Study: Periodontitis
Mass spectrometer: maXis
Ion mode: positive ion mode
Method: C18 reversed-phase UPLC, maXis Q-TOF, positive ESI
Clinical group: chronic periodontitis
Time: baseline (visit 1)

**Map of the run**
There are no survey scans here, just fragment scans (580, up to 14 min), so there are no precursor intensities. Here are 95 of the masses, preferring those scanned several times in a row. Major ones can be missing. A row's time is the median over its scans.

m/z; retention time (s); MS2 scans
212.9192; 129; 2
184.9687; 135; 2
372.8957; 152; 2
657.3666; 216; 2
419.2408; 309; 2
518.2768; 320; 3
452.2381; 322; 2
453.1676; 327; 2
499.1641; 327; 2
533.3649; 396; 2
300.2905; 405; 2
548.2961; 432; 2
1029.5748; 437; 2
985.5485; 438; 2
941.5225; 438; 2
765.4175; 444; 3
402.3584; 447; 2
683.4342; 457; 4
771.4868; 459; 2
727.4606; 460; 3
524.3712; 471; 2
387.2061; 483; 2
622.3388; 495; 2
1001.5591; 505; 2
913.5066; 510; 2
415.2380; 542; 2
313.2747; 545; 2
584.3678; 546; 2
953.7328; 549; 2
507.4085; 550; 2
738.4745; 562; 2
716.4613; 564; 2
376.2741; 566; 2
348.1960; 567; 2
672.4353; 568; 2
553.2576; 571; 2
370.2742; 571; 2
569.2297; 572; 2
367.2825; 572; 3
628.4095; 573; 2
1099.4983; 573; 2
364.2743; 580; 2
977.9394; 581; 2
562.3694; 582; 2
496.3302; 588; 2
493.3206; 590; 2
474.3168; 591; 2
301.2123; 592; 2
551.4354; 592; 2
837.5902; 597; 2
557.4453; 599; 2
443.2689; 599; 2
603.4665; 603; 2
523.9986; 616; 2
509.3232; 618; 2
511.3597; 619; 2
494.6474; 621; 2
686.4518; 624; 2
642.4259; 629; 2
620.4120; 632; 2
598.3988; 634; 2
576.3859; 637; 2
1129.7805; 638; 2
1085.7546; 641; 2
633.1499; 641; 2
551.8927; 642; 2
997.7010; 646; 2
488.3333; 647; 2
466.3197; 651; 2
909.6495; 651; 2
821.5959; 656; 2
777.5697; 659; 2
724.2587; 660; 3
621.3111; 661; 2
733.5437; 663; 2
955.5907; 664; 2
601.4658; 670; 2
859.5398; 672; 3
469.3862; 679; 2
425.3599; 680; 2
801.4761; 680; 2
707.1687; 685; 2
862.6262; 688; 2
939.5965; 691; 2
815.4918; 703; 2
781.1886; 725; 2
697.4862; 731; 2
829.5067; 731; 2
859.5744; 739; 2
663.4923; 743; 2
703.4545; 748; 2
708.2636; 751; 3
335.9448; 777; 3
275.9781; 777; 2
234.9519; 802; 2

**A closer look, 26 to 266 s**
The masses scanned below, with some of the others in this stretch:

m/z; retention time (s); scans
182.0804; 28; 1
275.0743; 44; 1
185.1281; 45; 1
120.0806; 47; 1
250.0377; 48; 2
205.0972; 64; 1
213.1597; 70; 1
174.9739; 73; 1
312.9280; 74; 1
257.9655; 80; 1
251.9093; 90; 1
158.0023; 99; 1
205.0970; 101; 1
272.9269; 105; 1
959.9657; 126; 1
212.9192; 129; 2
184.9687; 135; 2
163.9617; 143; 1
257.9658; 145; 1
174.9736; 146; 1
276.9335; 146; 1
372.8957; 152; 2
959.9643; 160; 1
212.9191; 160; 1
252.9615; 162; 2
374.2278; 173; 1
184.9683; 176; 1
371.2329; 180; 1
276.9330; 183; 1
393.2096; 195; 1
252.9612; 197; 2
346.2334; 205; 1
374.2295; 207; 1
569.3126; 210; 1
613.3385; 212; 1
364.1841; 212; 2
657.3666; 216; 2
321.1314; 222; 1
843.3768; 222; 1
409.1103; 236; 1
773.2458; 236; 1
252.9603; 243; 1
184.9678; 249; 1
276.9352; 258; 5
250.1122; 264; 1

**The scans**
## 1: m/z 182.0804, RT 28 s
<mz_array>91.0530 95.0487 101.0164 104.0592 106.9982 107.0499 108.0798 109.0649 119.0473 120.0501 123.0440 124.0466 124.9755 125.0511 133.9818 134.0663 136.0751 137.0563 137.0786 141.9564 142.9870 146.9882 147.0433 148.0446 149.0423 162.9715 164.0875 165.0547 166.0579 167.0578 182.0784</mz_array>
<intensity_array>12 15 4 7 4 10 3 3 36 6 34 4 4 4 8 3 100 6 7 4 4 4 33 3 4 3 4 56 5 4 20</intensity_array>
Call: Neutral losses: NH3 to 165.0547, H2O + NH3 to 147.0433, CH2O2 to 136.0751. Likely Tyrosine, NC(Cc1ccc(O)cc1)C(=O)O (C9H11NO3, [M+H]+). Likely class: Carboxylic acids and derivatives.
Structure candidates for C9H11NO3 [M+H]+, most likely first:
Tyrosine, NC(Cc1ccc(O)cc1)C(=O)O 90%
not listed 10%

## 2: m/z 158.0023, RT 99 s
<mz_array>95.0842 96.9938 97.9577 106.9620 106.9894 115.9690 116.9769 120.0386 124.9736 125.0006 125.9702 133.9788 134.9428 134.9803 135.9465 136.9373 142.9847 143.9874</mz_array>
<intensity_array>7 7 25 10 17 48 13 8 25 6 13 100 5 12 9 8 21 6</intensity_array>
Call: Reads as inorganic or metal-containing ion.

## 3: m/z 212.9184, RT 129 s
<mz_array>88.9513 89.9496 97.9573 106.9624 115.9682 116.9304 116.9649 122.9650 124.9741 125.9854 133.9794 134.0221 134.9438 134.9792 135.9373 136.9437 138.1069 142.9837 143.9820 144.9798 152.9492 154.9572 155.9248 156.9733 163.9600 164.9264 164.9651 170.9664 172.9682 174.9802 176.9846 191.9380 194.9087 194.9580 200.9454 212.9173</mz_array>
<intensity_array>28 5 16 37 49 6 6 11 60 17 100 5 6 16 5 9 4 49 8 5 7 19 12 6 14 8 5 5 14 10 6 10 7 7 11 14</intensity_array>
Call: Reads as inorganic or metal-containing ion.

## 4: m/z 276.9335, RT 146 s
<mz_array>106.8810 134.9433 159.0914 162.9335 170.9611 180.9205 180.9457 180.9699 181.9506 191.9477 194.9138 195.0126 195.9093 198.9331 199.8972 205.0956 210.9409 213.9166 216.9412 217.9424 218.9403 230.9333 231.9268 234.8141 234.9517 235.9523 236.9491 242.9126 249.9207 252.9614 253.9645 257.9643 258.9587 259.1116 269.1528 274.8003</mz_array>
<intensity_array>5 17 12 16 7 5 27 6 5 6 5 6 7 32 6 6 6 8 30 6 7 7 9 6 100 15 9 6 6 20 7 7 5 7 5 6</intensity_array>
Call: Reads as inorganic or metal-containing ion.

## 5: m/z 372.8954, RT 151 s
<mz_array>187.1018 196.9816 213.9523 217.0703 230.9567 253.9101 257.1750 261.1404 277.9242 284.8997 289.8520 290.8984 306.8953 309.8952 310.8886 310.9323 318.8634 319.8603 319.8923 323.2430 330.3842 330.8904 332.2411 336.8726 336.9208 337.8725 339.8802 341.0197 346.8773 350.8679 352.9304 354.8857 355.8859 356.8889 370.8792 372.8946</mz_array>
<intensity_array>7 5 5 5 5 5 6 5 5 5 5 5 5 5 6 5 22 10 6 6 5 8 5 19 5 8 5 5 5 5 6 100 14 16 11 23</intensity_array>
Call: Neutral losses: H2O to 354.8857, 2 H2O to 336.8726, 3 H2O to 318.8634.

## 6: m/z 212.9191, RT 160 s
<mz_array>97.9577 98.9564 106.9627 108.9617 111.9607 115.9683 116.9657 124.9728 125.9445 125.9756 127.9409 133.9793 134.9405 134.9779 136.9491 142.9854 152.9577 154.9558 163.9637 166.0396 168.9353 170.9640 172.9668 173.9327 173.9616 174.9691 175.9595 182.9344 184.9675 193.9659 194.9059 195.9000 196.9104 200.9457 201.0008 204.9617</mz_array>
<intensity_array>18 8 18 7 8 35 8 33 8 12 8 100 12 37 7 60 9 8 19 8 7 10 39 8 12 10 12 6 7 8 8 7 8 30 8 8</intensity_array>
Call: Reads as inorganic or metal-containing ion.

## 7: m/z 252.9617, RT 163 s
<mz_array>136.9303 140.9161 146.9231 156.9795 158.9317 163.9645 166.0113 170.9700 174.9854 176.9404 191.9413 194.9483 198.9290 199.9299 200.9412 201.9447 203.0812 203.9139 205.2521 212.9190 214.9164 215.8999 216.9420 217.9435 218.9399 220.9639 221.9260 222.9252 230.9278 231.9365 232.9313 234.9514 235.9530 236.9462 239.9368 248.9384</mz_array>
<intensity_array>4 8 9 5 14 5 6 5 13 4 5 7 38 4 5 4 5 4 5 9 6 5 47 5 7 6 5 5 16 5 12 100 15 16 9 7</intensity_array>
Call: Reads as inorganic or metal-containing ion.

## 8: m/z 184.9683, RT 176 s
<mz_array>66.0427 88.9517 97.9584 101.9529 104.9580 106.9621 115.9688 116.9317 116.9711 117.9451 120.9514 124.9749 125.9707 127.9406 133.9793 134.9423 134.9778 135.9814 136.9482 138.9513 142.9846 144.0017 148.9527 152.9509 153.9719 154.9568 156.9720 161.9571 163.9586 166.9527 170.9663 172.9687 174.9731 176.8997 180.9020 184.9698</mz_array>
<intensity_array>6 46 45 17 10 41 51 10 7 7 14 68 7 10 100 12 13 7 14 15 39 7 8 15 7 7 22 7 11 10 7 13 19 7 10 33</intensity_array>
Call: Reads as inorganic or metal-containing ion.

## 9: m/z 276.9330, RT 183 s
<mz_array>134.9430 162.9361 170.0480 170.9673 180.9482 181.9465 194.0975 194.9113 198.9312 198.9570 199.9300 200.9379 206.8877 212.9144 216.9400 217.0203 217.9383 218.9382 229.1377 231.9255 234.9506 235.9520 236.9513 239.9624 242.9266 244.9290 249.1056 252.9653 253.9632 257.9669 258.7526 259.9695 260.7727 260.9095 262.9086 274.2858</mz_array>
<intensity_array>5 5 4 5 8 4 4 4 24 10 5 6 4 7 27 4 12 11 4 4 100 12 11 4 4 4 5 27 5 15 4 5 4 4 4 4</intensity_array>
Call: Reads as inorganic or metal-containing ion.

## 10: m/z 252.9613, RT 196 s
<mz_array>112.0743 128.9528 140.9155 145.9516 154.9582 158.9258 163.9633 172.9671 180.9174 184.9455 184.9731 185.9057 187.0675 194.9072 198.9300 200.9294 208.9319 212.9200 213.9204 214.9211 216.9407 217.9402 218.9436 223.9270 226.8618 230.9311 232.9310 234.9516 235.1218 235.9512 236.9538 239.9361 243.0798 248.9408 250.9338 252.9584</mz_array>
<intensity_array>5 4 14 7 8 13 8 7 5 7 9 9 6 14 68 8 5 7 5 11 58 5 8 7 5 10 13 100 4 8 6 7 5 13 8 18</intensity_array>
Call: Neutral losses: H2O to 234.9516, 2 H2O to 216.9407, 3 H2O to 198.9300.

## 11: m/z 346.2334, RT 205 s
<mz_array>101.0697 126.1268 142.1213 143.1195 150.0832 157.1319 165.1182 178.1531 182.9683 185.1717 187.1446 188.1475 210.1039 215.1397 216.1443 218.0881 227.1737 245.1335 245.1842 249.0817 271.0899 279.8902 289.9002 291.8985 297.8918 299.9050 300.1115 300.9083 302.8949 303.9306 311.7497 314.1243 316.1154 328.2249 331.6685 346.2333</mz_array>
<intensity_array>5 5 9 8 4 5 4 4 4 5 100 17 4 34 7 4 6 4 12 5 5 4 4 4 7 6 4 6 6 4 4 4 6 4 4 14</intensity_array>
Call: Ion formula probably C16H32N3O5+.
Structure candidates for C16H31N3O5 [M+H]+, most likely first:
Thr-Ile-Leu, CCC(C)C(NC(=O)C(N)C(C)O)C(=O)NC(CC(C)C)C(=O)O 15%
Thr-Leu-Ile, CCC(C)C(NC(=O)C(CC(C)C)NC(=O)C(N)C(C)O)C(=O)O 11%
Thr-Leu-Leu, CC(C)CC(NC(=O)C(CC(C)C)NC(=O)C(N)C(C)O)C(=O)O 8%
Thr-Ile-Ile, CCC(C)C(NC(=O)C(NC(=O)C(N)C(C)O)C(C)CC)C(=O)O 7%
not listed 59%

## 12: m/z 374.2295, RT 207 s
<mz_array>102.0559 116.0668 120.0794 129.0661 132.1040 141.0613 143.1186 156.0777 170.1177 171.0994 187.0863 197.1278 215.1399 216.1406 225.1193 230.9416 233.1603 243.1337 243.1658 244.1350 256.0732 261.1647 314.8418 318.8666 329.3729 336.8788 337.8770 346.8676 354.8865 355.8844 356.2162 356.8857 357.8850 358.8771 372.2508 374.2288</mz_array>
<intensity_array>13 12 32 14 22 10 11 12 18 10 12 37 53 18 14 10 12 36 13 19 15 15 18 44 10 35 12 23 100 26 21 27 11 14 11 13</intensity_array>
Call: Ion formula probably C17H32N3O6+. This spectrum alone may not be enough to confirm it. Much of the strong signal is not assigned to this ion.

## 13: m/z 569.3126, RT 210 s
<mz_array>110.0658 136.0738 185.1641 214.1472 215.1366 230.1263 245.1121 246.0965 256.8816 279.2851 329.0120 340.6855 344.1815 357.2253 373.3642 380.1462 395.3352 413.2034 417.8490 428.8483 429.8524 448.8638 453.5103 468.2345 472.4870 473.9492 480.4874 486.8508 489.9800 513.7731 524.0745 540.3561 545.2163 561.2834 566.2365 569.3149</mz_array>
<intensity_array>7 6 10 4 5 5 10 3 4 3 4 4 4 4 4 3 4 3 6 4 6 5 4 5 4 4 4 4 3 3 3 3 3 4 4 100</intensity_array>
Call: Ion formula probably C24H50NaO13+. This ion alone may not settle the call.

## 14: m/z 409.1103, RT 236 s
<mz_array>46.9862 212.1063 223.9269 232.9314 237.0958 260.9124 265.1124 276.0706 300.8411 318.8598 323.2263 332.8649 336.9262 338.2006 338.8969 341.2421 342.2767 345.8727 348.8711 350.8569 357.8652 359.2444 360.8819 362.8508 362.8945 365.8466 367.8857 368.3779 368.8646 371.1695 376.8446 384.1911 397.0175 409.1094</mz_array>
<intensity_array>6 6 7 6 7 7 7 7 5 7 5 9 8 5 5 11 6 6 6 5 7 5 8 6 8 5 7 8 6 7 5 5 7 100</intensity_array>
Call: The ion is C22H18N4NaOS+. This ion alone may not settle the call.

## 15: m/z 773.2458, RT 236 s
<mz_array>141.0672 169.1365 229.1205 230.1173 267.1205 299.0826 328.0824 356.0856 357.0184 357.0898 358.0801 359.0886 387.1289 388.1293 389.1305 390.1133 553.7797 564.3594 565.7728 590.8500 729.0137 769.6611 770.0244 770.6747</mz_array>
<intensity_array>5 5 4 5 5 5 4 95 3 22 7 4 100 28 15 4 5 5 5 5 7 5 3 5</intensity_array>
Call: Ion formula probably C44H37N8O2S2+. Likely class: Thioethers.

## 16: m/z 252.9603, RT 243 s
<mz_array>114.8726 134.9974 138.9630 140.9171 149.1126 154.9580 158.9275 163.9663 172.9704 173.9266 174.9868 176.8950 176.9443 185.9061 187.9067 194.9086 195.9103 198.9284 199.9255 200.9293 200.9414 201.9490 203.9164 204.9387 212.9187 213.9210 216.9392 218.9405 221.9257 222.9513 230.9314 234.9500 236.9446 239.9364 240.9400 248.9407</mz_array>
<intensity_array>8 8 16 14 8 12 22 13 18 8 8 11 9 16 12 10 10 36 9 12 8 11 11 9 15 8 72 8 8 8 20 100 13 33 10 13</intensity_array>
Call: Neutral losses: H2O to 234.9500, 2 H2O to 216.9392, 3 H2O to 198.9284. Formula candidates: C9H6BrN2O2+ 0.18.

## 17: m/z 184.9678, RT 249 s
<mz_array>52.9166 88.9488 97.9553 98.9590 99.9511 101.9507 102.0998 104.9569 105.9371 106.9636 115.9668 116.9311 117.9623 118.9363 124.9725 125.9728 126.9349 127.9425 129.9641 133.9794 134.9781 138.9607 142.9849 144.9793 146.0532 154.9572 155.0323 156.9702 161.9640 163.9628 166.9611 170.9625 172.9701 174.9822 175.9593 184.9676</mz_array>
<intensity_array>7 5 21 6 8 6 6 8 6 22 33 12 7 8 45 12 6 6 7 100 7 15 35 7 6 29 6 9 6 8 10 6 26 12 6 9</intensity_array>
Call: Reads as inorganic or metal-containing ion.

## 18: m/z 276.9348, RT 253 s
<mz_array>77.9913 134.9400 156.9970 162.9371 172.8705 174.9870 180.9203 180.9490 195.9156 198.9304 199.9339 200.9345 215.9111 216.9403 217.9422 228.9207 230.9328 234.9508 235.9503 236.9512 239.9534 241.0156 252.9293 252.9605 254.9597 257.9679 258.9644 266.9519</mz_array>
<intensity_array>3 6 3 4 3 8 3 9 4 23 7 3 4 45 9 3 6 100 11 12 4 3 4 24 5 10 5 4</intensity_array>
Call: Reads as inorganic or metal-containing ion.

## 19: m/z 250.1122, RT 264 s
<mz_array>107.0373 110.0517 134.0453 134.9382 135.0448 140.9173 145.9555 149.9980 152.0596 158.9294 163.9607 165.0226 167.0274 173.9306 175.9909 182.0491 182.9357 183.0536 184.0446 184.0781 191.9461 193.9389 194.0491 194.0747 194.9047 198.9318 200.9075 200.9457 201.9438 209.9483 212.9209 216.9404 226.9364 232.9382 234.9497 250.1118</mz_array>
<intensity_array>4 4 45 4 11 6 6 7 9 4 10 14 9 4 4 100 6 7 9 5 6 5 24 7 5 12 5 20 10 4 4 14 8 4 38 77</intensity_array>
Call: Neutral losses: C4H8 to 194.0491, C5H8 to 182.0491. Ion formula probably C11H16N5S+.
Structure candidates for C11H15N5S [M+H]+, most likely first:
N-(3-methylbut-2-enyl)-2-methylsulfanyl-7H-purin-6-amine, CSc1nc(NCC=C(C)C)c2[nH]cnc2n1 39%
not listed 61%

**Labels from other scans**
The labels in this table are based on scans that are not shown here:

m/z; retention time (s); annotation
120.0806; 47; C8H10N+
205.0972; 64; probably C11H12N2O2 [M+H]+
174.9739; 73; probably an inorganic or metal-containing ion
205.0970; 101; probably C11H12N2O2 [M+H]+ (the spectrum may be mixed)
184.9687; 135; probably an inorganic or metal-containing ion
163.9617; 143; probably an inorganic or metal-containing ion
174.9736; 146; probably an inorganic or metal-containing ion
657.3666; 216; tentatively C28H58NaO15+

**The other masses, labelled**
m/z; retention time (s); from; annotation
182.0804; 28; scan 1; likely Tyrosine, C9H11NO3 [M+H]+
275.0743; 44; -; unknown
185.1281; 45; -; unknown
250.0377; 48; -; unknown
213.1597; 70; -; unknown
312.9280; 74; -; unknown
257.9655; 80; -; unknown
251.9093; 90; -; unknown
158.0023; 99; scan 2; probably an inorganic or metal-containing ion
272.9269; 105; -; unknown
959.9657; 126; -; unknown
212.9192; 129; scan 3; probably an inorganic or metal-containing ion
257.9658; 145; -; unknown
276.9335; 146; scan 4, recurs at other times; probably an inorganic or metal-containing ion (perhaps background, or a peak's tail)
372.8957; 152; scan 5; unknown
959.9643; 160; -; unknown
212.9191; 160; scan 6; probably an inorganic or metal-containing ion
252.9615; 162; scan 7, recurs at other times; probably an inorganic or metal-containing ion (perhaps background, or a peak's tail)
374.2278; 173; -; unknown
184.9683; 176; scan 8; probably an inorganic or metal-containing ion
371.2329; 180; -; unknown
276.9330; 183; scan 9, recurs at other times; probably an inorganic or metal-containing ion (perhaps background, or a peak's tail)
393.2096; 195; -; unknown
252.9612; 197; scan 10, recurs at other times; unknown (perhaps background, or a peak's tail)
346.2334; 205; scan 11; tentatively C16H32N3O5+
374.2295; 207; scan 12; tentatively C17H32N3O6+ (the spectrum may be mixed)
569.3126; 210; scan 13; tentatively C24H50NaO13+
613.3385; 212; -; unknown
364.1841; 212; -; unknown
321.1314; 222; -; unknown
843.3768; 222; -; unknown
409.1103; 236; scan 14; probably C22H18N4NaOS+
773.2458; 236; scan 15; tentatively C44H37N8O2S2+
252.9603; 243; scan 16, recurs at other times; unknown (perhaps background, or a peak's tail)
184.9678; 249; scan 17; probably an inorganic or metal-containing ion
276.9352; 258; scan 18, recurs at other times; probably an inorganic or metal-containing ion (perhaps background, or a peak's tail)
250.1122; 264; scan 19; tentatively C11H16N5S+